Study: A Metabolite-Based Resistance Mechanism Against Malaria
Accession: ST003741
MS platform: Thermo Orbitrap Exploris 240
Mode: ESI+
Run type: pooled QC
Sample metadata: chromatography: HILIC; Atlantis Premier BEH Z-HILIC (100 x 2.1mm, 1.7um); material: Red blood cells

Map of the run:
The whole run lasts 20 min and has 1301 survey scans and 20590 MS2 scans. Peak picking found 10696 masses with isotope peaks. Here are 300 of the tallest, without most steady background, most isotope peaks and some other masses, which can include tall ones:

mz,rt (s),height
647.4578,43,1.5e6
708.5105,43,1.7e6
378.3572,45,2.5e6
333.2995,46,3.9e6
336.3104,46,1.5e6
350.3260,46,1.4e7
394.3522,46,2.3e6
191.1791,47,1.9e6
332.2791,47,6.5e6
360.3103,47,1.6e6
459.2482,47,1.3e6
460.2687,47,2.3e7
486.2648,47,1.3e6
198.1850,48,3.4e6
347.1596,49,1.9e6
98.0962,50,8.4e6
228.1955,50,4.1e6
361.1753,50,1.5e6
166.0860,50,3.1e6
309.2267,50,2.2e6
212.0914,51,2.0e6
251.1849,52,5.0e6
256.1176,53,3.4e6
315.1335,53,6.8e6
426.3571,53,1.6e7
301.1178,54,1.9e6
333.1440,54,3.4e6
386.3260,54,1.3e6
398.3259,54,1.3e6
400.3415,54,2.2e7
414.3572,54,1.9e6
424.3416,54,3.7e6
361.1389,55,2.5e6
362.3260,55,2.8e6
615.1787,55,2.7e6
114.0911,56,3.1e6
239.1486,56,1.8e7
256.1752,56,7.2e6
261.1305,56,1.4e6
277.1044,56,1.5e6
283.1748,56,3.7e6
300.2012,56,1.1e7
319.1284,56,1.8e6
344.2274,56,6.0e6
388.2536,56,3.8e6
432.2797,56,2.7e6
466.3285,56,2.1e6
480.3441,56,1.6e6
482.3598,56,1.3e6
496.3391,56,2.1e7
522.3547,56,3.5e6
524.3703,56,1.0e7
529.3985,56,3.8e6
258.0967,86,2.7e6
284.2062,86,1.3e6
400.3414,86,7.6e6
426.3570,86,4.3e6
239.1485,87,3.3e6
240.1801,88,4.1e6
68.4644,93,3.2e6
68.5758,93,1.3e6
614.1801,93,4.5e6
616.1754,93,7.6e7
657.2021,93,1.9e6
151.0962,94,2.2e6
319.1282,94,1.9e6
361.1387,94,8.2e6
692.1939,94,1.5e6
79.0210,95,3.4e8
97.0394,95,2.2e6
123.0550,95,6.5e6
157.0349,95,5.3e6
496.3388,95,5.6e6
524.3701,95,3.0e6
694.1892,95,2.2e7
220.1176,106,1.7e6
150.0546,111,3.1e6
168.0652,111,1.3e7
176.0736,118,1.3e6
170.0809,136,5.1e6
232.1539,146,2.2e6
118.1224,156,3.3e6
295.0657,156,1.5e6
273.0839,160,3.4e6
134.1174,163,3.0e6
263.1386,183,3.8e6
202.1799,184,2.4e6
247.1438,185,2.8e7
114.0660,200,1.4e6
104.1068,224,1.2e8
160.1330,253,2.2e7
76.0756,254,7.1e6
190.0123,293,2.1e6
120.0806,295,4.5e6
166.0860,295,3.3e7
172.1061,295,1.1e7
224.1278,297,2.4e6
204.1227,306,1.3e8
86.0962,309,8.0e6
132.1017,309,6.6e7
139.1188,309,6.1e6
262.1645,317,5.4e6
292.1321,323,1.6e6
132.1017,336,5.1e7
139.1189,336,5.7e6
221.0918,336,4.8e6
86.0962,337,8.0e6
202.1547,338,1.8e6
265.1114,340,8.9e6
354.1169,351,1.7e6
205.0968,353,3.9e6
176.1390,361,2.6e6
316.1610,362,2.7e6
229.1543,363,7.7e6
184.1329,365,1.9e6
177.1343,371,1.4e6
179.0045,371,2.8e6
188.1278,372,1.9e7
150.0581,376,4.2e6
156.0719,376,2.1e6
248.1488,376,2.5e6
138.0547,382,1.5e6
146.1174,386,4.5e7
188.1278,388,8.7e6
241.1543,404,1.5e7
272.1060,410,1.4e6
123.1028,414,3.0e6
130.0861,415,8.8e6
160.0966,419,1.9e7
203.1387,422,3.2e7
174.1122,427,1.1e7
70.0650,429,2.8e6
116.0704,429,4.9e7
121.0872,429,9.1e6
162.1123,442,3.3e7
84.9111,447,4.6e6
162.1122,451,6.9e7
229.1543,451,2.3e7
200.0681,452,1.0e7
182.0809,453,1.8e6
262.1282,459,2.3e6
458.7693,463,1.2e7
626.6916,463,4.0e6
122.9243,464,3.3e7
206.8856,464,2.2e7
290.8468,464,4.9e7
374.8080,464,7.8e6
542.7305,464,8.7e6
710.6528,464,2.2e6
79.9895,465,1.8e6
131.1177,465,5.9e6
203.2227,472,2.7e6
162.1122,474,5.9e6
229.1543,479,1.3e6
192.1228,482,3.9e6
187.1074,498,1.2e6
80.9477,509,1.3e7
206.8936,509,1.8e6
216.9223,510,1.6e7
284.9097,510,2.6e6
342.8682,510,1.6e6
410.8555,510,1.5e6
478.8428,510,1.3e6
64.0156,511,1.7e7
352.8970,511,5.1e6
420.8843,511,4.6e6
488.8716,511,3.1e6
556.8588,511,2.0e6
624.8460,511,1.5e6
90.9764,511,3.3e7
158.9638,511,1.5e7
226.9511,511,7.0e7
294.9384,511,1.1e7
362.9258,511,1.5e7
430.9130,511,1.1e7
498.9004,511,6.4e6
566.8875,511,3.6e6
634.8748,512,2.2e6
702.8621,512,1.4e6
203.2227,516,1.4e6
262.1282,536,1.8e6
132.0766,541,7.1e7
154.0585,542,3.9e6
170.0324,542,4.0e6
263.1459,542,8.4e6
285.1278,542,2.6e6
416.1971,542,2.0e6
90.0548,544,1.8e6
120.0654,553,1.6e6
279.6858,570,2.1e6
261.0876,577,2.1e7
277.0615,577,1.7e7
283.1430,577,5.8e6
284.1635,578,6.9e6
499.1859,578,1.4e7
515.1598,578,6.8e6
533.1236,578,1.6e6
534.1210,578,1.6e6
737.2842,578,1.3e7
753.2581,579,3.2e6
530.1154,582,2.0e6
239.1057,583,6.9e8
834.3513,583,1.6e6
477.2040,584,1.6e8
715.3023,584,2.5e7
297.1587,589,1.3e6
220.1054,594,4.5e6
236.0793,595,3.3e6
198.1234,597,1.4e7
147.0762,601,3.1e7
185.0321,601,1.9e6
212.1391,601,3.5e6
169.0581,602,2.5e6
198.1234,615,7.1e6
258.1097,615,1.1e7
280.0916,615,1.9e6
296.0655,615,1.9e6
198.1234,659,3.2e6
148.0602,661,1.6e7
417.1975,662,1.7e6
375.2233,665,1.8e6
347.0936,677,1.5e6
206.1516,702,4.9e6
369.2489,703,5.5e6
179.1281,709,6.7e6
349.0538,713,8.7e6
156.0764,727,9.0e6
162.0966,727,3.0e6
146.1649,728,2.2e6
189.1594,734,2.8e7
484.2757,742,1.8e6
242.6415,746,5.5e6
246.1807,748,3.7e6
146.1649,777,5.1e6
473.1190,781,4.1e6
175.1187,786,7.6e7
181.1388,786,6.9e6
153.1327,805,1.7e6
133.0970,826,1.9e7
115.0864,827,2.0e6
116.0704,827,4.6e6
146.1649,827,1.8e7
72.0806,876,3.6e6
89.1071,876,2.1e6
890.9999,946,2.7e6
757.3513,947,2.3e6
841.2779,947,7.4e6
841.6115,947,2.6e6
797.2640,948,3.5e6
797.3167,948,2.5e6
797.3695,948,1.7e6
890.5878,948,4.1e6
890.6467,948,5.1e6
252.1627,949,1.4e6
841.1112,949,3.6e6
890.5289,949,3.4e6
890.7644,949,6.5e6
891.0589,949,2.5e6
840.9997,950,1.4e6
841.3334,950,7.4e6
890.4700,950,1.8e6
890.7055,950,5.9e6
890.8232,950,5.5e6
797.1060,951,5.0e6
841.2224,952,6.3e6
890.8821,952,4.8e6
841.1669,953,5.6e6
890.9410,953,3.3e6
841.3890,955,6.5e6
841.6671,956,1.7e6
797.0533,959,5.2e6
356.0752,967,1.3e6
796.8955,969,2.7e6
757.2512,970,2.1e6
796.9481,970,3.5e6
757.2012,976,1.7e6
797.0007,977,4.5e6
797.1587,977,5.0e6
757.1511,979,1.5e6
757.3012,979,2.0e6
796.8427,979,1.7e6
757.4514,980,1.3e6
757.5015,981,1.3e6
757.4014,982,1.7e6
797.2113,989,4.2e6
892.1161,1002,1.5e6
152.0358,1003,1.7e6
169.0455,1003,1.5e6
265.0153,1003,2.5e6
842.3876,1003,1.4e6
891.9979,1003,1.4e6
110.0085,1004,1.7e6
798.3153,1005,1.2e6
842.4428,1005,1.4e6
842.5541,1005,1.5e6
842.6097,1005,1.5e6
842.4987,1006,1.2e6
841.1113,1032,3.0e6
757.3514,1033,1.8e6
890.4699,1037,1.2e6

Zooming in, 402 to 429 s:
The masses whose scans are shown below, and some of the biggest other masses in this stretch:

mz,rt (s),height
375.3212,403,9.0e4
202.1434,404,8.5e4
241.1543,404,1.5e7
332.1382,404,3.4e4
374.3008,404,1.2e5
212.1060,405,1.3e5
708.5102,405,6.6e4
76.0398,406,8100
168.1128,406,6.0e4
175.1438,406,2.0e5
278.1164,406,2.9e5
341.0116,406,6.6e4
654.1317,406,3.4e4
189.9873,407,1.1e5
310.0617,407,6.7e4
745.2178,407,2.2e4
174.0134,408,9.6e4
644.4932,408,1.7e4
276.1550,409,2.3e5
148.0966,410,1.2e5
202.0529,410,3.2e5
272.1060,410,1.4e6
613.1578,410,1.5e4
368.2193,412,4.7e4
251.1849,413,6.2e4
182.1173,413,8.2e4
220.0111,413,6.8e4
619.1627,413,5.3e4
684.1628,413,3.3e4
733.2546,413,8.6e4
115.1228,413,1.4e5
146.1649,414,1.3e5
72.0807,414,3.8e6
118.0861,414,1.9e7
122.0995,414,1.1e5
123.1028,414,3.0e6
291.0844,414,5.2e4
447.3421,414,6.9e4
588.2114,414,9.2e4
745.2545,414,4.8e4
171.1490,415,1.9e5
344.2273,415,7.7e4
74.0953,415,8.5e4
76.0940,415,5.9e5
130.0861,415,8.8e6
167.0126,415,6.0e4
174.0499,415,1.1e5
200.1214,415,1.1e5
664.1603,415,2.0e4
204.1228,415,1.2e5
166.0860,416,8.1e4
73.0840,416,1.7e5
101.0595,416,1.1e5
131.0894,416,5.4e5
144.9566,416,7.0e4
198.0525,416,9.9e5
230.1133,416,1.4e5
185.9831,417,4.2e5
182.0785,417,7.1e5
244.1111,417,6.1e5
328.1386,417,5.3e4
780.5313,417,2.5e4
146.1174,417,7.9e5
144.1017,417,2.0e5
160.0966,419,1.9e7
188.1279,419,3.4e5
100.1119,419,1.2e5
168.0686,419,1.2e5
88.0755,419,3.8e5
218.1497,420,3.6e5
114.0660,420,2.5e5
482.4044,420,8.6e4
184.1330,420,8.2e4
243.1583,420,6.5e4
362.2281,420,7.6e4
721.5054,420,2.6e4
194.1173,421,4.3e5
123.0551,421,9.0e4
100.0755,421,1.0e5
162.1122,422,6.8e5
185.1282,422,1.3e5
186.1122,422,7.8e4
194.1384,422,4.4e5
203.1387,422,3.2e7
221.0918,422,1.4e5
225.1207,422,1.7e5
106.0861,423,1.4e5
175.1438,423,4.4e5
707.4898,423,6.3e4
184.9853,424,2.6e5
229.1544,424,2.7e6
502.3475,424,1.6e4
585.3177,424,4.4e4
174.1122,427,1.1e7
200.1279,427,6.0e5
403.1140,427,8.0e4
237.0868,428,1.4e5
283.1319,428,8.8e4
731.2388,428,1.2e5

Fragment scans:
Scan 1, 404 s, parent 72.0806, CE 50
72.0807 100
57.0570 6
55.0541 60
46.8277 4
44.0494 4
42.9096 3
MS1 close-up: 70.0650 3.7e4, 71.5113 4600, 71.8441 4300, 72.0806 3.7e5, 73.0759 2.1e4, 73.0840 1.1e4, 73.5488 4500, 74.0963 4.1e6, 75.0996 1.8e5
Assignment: Composition C4H10N+; not identified further.
Annotated peaks: 72.0807 precursor; 55.0541 C4H7+ (loss of NH3); 44.0494 C2H6N+ (loss of C2H4)

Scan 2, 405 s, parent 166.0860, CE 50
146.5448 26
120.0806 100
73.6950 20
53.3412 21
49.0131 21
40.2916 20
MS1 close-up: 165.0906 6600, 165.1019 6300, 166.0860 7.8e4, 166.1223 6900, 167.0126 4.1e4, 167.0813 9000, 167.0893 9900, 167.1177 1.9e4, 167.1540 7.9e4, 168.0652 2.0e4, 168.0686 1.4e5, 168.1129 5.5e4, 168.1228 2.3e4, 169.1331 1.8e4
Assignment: Composition C9H12NO2+; not identified further. A better scan would help confirm this. Some main peaks are unassigned, so the spectrum may be mixed.

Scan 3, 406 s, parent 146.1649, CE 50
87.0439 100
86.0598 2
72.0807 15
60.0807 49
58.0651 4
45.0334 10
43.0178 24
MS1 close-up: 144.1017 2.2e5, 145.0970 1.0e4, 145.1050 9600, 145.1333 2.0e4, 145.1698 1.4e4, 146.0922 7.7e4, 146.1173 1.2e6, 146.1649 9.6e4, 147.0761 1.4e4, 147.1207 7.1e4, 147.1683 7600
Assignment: Composition C7H20N3+; not identified further. The spectrum may be mixed.

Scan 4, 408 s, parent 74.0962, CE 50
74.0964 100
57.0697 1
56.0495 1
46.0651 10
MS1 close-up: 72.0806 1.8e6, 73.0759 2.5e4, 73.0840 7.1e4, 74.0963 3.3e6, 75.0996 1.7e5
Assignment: Composition C4H12N+; not identified further. Likely class: Organonitrogen compounds.
Annotated peaks: 74.0964 precursor; 57.0697 C4H9+ (loss of NH3); 46.0651 C2H8N+ (loss of C2H4)

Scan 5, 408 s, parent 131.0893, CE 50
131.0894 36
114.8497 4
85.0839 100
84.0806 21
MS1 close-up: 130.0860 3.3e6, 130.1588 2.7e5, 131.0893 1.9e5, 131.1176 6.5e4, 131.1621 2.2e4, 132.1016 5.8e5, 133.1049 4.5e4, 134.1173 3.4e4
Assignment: Composition C6H12NO2+; not identified further. The selected precursor is its M+1 isotope peak.

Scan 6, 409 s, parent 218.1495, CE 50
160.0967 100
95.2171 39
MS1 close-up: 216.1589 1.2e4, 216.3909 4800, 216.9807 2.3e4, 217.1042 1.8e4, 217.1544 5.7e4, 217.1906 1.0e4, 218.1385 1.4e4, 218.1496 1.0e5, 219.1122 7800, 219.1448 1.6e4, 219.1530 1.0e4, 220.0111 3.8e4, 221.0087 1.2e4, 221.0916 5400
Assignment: Ion formula probably C9H20N3O3+. A better scan would help confirm this.
Annotated peaks: 160.0967 C7H14NO3+ (loss of C2H6N2)

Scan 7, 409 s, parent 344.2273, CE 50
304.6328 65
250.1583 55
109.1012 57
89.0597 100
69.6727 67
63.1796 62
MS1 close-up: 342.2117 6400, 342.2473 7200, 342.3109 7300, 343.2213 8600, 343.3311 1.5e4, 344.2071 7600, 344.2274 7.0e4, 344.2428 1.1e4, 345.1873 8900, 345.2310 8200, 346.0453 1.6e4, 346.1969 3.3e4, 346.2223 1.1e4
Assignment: [M+NH4]+ of C14H30O8; best candidate, uncertain: heptaethylene glycol, OCCOCCOCCOCCOCCOCCOCCO. Some main peaks are unassigned, so the spectrum may be mixed.

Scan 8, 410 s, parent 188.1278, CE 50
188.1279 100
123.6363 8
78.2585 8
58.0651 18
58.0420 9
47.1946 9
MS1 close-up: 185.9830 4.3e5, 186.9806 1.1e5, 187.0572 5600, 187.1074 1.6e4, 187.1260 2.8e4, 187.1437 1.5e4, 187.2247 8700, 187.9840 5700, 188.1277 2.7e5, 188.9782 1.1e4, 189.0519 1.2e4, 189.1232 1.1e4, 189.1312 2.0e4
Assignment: Likely formula C9H17NO3 ([M+H]+, ion C9H18NO3+). A better scan would help confirm this.
Annotated peaks: 188.1279 precursor; 58.0651 C3H8N+ (loss of C6H10O3)

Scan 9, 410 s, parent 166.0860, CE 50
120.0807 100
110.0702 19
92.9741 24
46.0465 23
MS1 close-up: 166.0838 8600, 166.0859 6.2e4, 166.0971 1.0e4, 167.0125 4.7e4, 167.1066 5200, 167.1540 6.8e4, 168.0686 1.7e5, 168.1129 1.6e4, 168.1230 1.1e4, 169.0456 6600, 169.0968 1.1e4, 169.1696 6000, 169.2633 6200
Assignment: Likely formula C9H11NO2 ([M+H]+, ion C9H12NO2+).
Annotated peaks: 120.0807 C8H10N+ (loss of CH2O2)
Ranked candidates for C9H11NO2 [M+H]+: Phenylalanine, NC(Cc1ccccc1)C(=O)O, p=0.14; none of these, p=0.86

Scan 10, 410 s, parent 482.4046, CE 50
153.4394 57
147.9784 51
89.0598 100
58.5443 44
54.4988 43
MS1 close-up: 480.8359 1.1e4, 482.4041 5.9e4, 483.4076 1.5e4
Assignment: Ion formula probably C25H56NO7+. A better scan would help confirm this. Some main peaks are unassigned, so the spectrum may be mixed.

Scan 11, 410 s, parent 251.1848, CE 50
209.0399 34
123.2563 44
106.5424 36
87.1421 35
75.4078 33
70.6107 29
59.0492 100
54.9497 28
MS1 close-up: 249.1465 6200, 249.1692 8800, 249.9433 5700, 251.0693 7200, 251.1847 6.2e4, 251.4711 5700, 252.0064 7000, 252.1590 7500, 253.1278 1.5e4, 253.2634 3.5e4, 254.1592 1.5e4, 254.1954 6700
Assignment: Ion formula probably C12H27O5+. Some main peaks are unassigned, so the spectrum may be mixed.

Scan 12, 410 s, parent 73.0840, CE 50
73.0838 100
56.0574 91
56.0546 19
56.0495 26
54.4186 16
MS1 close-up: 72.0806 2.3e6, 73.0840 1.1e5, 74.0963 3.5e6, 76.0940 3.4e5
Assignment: Composition C4H10N+; not identified further. The selected precursor is its M+1 isotope peak.

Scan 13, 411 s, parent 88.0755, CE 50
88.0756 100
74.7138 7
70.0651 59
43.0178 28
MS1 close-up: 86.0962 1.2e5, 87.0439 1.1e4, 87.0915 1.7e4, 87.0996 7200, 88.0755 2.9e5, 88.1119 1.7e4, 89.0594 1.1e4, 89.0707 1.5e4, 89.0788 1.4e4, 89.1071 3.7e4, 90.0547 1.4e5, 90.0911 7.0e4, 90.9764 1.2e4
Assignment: Likely formula C4H9NO ([M+H]+, ion C4H10NO+).
Annotated peaks: 88.0756 precursor; 70.0651 C4H8N+ (loss of H2O); 43.0178 C2H3O+ (loss of C2H7N)
Ranked candidates for C4H9NO [M+H]+: Dimethylacetamide, CC(=O)N(C)C, p=0.12; 3-aminobutan-2-one, CC(=O)C(C)N, p=0.07; pyrrolidin-3-ol, OC1CCNC1, p=0.04; 2-(1-Aziridinyl)ethanol, OCCN1CC1, p=0.03; none of these, p=0.74

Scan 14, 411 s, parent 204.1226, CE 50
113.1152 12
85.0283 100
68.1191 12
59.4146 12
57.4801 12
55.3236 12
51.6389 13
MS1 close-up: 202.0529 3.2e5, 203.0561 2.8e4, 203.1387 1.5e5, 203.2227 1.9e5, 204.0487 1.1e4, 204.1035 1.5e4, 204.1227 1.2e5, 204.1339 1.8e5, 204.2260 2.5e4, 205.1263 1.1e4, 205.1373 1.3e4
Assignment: Composition C9H18NO4+; not identified further. A better scan would help confirm this. The spectrum may be mixed.
Annotated peaks: 85.0283 C4H5O2+ (loss of C5H13NO2)

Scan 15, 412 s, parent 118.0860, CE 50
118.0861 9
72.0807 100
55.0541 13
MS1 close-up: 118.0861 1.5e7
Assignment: Composition C5H12NO2+; not identified further. Likely class: Carboxylic acids and derivatives.
Annotated peaks: 118.0861 precursor; 72.0807 C4H10N+ (loss of CH2O2); 55.0541 C4H7+ (loss of CH5NO2)

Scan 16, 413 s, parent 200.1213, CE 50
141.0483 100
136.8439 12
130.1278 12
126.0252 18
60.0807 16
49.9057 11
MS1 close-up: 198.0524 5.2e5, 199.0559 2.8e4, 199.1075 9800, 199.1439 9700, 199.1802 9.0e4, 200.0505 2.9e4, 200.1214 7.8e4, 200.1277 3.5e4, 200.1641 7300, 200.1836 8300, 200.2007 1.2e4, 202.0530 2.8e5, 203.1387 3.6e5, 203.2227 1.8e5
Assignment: Ion formula probably C9H18N3S+. The spectrum may be mixed.
Annotated peaks: 141.0483 C6H9N2S+ (loss of C3H9N); 126.0252 C5H6N2S+•; 60.0807 C3H10N+ (loss of C6H8N2S)

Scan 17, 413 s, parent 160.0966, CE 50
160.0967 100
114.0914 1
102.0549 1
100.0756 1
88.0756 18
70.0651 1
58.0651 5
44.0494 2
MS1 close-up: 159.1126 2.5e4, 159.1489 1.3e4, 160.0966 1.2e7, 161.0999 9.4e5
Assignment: Likely Betonicine, C[N+]1(C)CC(O)CC1C(=O)[O-] (C7H13NO3, [M+H]+).
Annotated peaks: 160.0967 precursor; 102.0549 C4H8NO2+ (loss of C3H6O); 100.0756 C5H10NO+ (loss of C2H4O2); 88.0756 C4H10NO+ (loss of C3H4O2); 58.0651 C3H8N+ dimethyliminium; 44.0494 C2H6N+ (loss of C5H8O3)
Ranked candidates: Betonicine, C[N+]1(C)CC(O)CC1C(=O)[O-] as [M+H]+, p=0.86; 4-methyl-1,4-oxazepane-6-carboxylic acid, CN1CCOCC(C(=O)O)C1 as [M+H]+, p=0.05; 4-hydroxy-1,1-dimethyl-3-pyrrolidin-1-iumcarboxylic acid, C[N+]1(C)CC(O)C(C(=O)O)C1 as [M]+, p=0.04; none of these, p=0.05

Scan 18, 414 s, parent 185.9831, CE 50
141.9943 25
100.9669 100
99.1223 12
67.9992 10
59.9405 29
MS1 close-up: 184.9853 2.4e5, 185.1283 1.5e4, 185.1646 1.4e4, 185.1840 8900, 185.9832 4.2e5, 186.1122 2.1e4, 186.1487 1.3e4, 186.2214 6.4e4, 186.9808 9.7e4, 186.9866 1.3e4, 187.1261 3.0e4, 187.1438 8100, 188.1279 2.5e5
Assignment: Likely inorganic or metal-containing ion. A better scan would help confirm this.

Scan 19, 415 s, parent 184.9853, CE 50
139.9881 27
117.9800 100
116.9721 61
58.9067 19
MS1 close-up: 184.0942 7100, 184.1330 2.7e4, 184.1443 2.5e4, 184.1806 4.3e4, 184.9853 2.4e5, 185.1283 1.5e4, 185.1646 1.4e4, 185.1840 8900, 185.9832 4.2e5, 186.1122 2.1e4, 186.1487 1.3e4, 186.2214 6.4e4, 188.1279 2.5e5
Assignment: Likely inorganic or metal-containing ion.

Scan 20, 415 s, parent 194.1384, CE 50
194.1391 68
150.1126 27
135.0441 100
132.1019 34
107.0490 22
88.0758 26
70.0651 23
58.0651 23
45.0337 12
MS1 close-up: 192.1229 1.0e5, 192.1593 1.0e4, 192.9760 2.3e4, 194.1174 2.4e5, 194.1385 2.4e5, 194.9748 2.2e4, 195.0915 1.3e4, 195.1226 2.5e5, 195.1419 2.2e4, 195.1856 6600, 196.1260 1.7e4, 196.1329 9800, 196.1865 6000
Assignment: Composition C8H20NO4+; not identified further.
Annotated peaks: 194.1391 precursor; 150.1126 C6H16NO3+ (loss of C2H4O); 132.1019 C6H14NO2+ (loss of C2H6O2); 88.0758 C4H10NO+ (loss of C4H10O3); 70.0651 C4H8N+; 58.0651 C3H8N+ (loss of C5H12O4); 45.0337 C2H5O+ (loss of C6H15NO3)

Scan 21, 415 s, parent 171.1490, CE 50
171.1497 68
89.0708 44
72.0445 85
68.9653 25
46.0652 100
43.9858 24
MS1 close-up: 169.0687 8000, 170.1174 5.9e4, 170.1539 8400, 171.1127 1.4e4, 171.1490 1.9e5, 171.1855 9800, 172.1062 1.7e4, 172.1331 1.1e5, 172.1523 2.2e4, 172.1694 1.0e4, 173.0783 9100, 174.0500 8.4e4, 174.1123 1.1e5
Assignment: Likely formula C9H18N2O ([M+H]+, ion C9H19N2O+). Likely class: Organic carbonic acids and derivatives.
Annotated peaks: 171.1497 precursor; 89.0708 C3H9N2O+ (loss of C6H10); 72.0445 C3H6NO+ (loss of C6H13N); 46.0652 C2H8N+ (loss of C7H11NO)
Ranked candidates for C9H18N2O [M+H]+: 3-Cyclohexyl-1,1-dimethylurea, CN(C)C(=O)NC1CCCCC1, p=0.16; none of these, p=0.84

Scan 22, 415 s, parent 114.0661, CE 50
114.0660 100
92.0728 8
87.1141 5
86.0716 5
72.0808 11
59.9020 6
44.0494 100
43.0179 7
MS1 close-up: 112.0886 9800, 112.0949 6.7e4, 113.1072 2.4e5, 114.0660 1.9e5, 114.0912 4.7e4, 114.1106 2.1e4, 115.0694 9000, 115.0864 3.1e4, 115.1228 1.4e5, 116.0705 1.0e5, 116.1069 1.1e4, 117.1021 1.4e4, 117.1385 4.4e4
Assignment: Likely Creatinine, CN1CC(=O)NC1=N (C4H7N3O, [M+H]+).
Annotated peaks: 114.0660 precursor; 86.0716 C3H8N3+ (loss of CO); 44.0494 C2H6N+ (loss of C2H2N2O); 43.0179 C2H3O+ (loss of C2H5N3)
Ranked candidates for C4H7N3O [M+H]+: Creatinine, CN1CC(=O)NC1=N, p=0.86; none of these, p=0.14

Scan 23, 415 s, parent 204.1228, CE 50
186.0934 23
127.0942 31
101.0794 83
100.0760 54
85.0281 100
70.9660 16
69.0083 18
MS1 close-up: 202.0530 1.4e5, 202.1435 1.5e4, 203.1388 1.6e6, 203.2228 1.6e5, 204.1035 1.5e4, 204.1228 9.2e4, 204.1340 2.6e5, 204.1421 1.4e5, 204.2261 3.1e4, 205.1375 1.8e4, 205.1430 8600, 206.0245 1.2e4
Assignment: Composition C9H18NO4+; not identified further. The spectrum may be mixed.

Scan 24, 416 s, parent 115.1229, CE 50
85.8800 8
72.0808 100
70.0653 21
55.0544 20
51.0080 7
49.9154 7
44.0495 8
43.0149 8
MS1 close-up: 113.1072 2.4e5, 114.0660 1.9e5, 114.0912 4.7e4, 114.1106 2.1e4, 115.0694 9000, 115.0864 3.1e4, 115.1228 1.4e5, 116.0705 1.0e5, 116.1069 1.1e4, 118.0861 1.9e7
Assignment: Likely formula C6H14N2 ([M+H]+, ion C6H15N2+).
Annotated peaks: 72.0808 C4H10N+ (loss of C2H5N); 70.0653 C4H8N+ (loss of C2H7N); 55.0544 C4H7+ (loss of C2H8N2); 44.0495 C2H6N+ (loss of C4H9N)
Ranked candidates for C6H14N2 [M+H]+: 2,4,5-trimethylimidazolidine, CC1NC(C)C(C)N1, p=0.05; 2-methyl-1,3-diazepane, CC1NCCCCN1, p=0.04; N'-ethenylbutane-1,4-diamine, C=CNCCCCN, p=0.04; 2-(aziridin-1-yl)-2-methylpropan-1-amine, CC(C)(CN)N1CC1, p=0.03; none of these, p=0.84

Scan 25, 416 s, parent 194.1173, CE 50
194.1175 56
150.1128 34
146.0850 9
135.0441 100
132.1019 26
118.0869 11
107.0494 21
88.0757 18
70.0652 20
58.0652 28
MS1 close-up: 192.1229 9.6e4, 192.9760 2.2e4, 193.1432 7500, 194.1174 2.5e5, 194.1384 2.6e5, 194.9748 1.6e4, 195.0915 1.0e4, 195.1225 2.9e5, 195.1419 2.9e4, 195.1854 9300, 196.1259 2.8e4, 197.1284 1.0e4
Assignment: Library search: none. Formula: undetermined. Precursor loses C3H9N to 135.0441. Low-mass fragments fit 107.0494 C7H7O+, 88.0757 C4H10NO+, 70.0652 C4H8N+, 58.0652 C3H8N+. Possible markers: 70.0652 (proline immonium). The spectrum may be mixed.

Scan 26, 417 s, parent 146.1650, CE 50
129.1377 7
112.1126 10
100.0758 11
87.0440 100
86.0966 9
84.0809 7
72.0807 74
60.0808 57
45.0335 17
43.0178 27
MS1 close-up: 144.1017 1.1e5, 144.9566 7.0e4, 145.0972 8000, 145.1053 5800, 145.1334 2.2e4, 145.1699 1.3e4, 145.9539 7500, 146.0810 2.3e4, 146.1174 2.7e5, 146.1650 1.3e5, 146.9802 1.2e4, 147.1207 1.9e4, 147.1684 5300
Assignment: Composition C7H20N3+; not identified further. The spectrum may be mixed.

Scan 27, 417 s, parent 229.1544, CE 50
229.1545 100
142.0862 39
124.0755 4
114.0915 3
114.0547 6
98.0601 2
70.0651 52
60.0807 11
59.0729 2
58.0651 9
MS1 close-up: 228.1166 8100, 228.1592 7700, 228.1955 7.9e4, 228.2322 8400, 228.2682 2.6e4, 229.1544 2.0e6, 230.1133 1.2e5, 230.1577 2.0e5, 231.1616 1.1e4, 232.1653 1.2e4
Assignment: [M]+ of C11H21N2O3; best candidate, uncertain: Tmap, CC(C(=O)N1CCCC1C(=O)[O-])[N+](C)(C)C. Likely class: Carboxylic acids and derivatives.
Annotated peaks: 229.1545 precursor; 142.0862 C7H12NO2+ (loss of C4H9NO); 124.0755 C7H10NO+ (loss of C4H11NO2); 114.0915 C6H12NO+ (loss of C5H9NO2); 114.0547 C5H8NO2+ (loss of C6H13NO); 98.0601 C5H8NO+ (loss of C6H13NO2); 70.0651 C4H8N+ (loss of C7H13NO3); 60.0807 C3H10N+ (loss of C8H11NO3); 58.0651 C3H8N+ (loss of C8H13NO3)
Ranked candidates for C11H20N2O3 [M]+: Tmap, CC(C(=O)N1CCCC1C(=O)[O-])[N+](C)(C)C, p=0.70; none of these, p=0.30

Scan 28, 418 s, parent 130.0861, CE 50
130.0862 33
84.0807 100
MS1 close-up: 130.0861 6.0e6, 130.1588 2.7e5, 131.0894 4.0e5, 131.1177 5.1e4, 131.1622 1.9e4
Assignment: Likely formula C6H11NO2 ([M+H]+, ion C6H12NO2+). Likely class: Carboxylic acids and derivatives.
Annotated peaks: 130.0862 precursor; 84.0807 C5H10N+ (loss of CH2O2)
Ranked candidates for C6H11NO2 [M+H]+: Pipecolic acid, O=C(O)C1CCCCN1, p=0.34; none of these, p=0.66

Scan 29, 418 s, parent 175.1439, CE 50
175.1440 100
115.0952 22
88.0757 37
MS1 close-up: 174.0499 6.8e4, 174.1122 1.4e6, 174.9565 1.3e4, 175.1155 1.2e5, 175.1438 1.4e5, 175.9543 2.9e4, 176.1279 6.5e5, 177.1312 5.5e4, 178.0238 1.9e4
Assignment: Composition C8H19N2O2+; not identified further.
Annotated peaks: 175.1440 precursor; 88.0757 C4H10NO+ (loss of C4H9NO)

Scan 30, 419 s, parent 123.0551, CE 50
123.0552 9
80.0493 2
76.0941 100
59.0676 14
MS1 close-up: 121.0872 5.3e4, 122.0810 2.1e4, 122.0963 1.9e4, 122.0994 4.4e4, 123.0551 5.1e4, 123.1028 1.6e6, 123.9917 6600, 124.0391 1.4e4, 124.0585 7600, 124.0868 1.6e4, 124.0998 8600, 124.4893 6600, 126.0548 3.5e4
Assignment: Ion formula probably C6H7N2O+. Some main peaks are unassigned, so the spectrum may be mixed. The spectrum may be mixed.

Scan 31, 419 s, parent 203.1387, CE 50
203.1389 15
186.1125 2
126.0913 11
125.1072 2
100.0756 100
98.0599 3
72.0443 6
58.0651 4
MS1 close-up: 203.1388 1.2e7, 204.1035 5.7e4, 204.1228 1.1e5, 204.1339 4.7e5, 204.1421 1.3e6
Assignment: [M+H]+ of C9H18N2O3; best candidate, uncertain: N-Acetylisoputreanine, CC(=O)NCCCNCCCC(=O)O. Likely class: Carboxylic acids and derivatives.
Annotated peaks: 203.1389 precursor; 126.0913 C7H12NO+ (loss of C2H7NO2); 100.0756 C5H10NO+ (loss of C4H9NO2); 72.0443 C3H6NO+ (loss of C6H13NO2)
Ranked candidates for C9H18N2O3 [M+H]+: N-Acetylisoputreanine, CC(=O)NCCCNCCCC(=O)O, p=0.68; none of these, p=0.32

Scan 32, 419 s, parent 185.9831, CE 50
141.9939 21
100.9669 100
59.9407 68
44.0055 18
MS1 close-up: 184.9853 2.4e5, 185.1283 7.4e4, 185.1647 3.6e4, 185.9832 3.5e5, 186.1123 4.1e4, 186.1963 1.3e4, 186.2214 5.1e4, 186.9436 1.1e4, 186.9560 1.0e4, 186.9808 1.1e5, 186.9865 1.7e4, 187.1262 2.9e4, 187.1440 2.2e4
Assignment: Likely inorganic or metal-containing ion.

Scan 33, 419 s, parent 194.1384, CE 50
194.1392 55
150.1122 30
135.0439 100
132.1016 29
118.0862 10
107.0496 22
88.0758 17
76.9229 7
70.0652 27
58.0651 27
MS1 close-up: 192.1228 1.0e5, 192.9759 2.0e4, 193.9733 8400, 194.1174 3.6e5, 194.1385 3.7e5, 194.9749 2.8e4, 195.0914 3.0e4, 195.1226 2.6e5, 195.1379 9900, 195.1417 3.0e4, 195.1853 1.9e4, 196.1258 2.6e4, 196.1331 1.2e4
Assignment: Composition C8H20NO4+; not identified further. The spectrum may be mixed.
Annotated peaks: 194.1392 precursor; 150.1122 C6H16NO3+ (loss of C2H4O); 132.1016 C6H14NO2+ (loss of C2H6O2); 118.0862 C5H12NO2+ (loss of C3H8O2); 88.0758 C4H10NO+ (loss of C4H10O3); 70.0652 C4H8N+; 58.0651 C3H8N+ (loss of C5H12O4)

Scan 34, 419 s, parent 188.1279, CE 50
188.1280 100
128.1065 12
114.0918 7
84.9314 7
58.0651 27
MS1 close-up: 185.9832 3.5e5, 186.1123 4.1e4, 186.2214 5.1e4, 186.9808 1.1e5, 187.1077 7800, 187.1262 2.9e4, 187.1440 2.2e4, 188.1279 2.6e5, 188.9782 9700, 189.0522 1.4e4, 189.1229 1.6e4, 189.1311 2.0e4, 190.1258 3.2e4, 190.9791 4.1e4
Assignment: Likely formula C9H17NO3 ([M+H]+, ion C9H18NO3+).
Annotated peaks: 188.1280 precursor; 128.1065 C7H14NO+ (loss of C2H4O2); 114.0918 C6H12NO+ (loss of C3H6O2); 58.0651 C3H8N+ (loss of C6H10O3)
Ranked candidates for C9H17NO3 [M+H]+: 2-methoxy-8-methyl-1,3-dioxa-8-azaspiro[4.5]decane, COC1OCC2(CCN(C)CC2)O1, p=0.15; none of these, p=0.85

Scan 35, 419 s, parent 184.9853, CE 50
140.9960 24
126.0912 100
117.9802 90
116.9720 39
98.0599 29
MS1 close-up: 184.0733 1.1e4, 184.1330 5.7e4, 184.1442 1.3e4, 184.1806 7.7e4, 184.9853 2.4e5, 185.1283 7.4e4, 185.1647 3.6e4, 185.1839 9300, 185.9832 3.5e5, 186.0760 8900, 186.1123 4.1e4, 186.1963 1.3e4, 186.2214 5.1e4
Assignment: Likely inorganic or metal-containing ion. A better scan would help confirm this.

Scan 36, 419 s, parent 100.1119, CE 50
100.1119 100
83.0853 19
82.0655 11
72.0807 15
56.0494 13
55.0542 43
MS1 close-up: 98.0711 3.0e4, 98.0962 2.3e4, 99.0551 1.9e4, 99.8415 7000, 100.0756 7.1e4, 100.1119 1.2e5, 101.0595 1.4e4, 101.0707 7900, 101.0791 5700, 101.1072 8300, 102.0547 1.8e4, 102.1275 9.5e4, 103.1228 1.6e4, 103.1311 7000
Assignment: [M+H]+ of C6H13N; best candidate, uncertain: Cyclohexylamine, NC1CCCCC1. Likely class: Organonitrogen compounds.
Annotated peaks: 100.1119 precursor; 83.0853 C6H11+ (loss of NH3); 72.0807 C4H10N+ (loss of C2H4); 56.0494 C3H6N+ (loss of C3H8); 55.0542 C4H7+ (loss of C2H7N)
Ranked candidates for C6H13N [M+H]+: Cyclohexylamine, NC1CCCCC1, p=0.59; none of these, p=0.41

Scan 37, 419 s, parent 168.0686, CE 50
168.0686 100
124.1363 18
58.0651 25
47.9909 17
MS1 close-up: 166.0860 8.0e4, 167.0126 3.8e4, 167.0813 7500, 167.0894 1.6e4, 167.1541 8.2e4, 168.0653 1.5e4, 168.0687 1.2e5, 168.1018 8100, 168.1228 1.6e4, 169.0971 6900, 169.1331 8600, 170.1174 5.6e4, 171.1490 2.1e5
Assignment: Ion formula probably C5H14NO3S+.
Annotated peaks: 168.0686 precursor; 58.0651 C3H8N+ (loss of C2H6O3S)

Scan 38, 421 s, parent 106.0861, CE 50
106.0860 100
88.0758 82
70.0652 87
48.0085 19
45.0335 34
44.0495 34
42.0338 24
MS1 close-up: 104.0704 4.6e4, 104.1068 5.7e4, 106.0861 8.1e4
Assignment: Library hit: Diethanolamine; C4H11NO2; [M+H]+; OCCNCCO. A positional isomer or stereoisomer could give the same spectrum. Compound class: Organic nitrogen compounds > Organonitrogen compounds.
Annotated peaks: 106.0860 precursor; 88.0758 C4H10NO+ (loss of H2O); 70.0652 C4H8N+ (loss of 2 H2O); 45.0335 C2H5O+ (loss of C2H7NO); 44.0495 C2H6N+ (loss of C2H6O2); 42.0338 C2H4N+

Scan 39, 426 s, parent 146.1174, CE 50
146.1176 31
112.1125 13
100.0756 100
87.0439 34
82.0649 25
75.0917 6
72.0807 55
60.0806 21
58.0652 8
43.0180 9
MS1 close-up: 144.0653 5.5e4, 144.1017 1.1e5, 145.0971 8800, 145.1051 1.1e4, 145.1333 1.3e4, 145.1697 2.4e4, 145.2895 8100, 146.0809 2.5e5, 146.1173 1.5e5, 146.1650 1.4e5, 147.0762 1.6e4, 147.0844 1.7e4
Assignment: Composition C7H16NO2+; not identified further.
Annotated peaks: 146.1176 precursor; 100.0756 C5H10NO+ (loss of C2H6O); 87.0439 C4H7O2+ (loss of C3H9N); 82.0649 C5H8N+; 72.0807 C4H10N+ (loss of C3H6O2); 60.0806 C3H10N+ (loss of C4H6O2); 58.0652 C3H8N+ (loss of C4H8O2); 43.0180 C2H3O+ (loss of C5H13NO)

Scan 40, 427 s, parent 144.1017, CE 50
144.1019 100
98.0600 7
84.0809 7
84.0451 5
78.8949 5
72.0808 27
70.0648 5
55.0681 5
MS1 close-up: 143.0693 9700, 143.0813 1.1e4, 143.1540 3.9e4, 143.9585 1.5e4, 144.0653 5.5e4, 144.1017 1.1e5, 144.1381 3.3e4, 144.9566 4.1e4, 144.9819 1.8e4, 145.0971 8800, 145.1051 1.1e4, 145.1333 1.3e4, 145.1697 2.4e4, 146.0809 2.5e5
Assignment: Composition C7H14NO2+; not identified further.
Annotated peaks: 144.1019 precursor; 98.0600 C5H8NO+ (loss of C2H6O); 84.0809 C5H10N+ (loss of C2H4O2); 84.0451 C4H6NO+ (loss of C3H8O); 72.0808 C4H10N+ (loss of C3H4O2); 70.0648 C4H8N+ (loss of C3H6O2)

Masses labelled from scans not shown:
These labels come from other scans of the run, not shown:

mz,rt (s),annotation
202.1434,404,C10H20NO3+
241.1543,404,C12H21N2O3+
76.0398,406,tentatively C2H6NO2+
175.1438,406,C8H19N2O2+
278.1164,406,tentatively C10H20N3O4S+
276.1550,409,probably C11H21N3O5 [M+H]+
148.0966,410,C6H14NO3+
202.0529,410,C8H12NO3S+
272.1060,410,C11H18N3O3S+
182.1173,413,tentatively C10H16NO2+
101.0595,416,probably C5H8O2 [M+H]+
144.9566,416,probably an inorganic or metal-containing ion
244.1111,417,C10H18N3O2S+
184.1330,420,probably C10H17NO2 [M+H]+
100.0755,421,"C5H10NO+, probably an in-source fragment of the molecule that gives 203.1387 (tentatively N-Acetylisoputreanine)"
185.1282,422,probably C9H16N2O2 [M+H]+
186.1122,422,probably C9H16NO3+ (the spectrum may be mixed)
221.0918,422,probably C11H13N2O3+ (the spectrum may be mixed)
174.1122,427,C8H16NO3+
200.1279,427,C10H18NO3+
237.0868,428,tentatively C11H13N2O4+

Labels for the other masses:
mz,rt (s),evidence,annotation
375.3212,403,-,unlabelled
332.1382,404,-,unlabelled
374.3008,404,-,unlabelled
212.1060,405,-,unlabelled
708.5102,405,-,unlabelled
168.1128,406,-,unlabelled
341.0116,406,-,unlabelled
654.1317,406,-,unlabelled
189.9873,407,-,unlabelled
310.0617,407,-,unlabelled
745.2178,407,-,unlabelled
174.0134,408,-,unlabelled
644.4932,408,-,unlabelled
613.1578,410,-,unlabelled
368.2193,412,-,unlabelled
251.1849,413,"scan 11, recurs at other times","tentatively C12H27O5+ (the spectrum may be mixed) (perhaps background, or a peak's tail)"
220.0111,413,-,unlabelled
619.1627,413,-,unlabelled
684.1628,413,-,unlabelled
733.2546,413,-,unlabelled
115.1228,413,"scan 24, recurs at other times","probably C6H14N2 [M+H]+ (perhaps background, or a peak's tail)"
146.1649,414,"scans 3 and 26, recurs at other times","probably C7H20N3+ (the spectrum may be mixed) (perhaps background, or a peak's tail)"
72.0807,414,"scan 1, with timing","C4H10N+, probably an in-source fragment of the molecule that gives 118.0861 (C5H12NO2+)"
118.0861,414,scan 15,C5H12NO2+
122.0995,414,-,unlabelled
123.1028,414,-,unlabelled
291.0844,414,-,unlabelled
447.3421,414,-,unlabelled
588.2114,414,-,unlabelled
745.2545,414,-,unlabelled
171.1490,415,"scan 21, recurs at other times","probably C9H18N2O [M+H]+ (perhaps background, or a peak's tail)"
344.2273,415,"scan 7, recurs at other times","tentatively heptaethylene glycol, C14H30O8 [M+NH4]+ (the spectrum may be mixed), usually a lab contaminant (perhaps background, or a peak's tail)"
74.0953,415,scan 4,C4H12N+
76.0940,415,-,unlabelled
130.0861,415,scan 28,probably C6H11NO2 [M+H]+
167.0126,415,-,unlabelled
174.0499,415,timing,probably [M+2Na-H]+ of the molecule that gives 130.0861 (C6H11NO2)
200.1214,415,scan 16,tentatively C9H18N3S+ (the spectrum may be mixed)
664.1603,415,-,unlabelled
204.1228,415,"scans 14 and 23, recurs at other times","probably C9H18NO4+ (the spectrum may be mixed) (perhaps background, or a peak's tail)"
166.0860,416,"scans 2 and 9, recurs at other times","probably C9H11NO2 [M+H]+ (perhaps background, or a peak's tail)"
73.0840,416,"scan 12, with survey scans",probably an isotope peak of 72.0807
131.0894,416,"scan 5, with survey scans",probably an isotope peak of 130.0861
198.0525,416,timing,probably [M+K]+ of the molecule that gives 160.0966 (likely Betonicine)
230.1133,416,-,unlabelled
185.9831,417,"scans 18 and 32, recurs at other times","probably an inorganic or metal-containing ion (perhaps background, or a peak's tail)"
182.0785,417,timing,probably [M+Na]+ of the molecule that gives 160.0966 (likely Betonicine)
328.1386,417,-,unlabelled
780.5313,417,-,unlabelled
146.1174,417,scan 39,C7H16NO2+
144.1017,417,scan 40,C7H14NO2+
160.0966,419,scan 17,"likely Betonicine, C7H13NO3 [M+H]+"
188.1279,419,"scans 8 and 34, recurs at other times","probably C9H17NO3 [M+H]+ (perhaps background, or a peak's tail)"
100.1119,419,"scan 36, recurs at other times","tentatively Cyclohexylamine, C6H13N [M+H]+, usually a lab contaminant (perhaps background, or a peak's tail)"
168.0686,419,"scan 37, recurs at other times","tentatively C5H14NO3S+ (perhaps background, or a peak's tail)"
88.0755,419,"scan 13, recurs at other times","probably C4H9NO [M+H]+ (perhaps background, or a peak's tail)"
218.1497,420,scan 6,tentatively C9H20N3O3+
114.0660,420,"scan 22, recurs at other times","likely Creatinine, C4H7N3O [M+H]+ (perhaps background, or a peak's tail)"
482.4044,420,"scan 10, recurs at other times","tentatively C25H56NO7+ (the spectrum may be mixed) (perhaps background, or a peak's tail)"
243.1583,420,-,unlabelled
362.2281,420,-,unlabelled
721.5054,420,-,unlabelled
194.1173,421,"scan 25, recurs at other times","unlabelled (perhaps background, or a peak's tail)"
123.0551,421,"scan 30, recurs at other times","tentatively C6H7N2O+ (the spectrum may be mixed) (perhaps background, or a peak's tail)"
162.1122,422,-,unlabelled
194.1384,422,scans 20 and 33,C8H20NO4+
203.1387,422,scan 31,"tentatively N-Acetylisoputreanine, C9H18N2O3 [M+H]+"
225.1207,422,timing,probably [M+Na]+ of the molecule that gives 203.1387 (tentatively N-Acetylisoputreanine)
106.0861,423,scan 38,"putatively Diethanolamine, C4H11NO2 [M+H]+, usually a lab contaminant"
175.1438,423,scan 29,C8H19N2O2+
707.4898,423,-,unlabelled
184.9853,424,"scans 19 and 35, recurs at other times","probably an inorganic or metal-containing ion (perhaps background, or a peak's tail)"
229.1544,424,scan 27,"tentatively Tmap, C11H21N2O3 [M]+"
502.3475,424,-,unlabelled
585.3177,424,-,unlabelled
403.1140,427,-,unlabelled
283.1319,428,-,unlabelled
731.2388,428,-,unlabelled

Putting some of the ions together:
- At 415 s, 2 masses probably come from one molecule, C6H11NO2: 130.0861 [M+H]+ and 174.0499 [M+2Na-H]+.
- At 419 s, 3 masses probably come from one molecule, likely Betonicine (C7H13NO3): 160.0966 [M+H]+, 182.0785 [M+Na]+ and 198.0525 [M+K]+.
- At 422 s, 3 masses probably come from one molecule, tentatively N-Acetylisoputreanine (C9H18N2O3): 203.1387 [M+H]+, 225.1207 [M+Na]+ and 100.0755 fragment.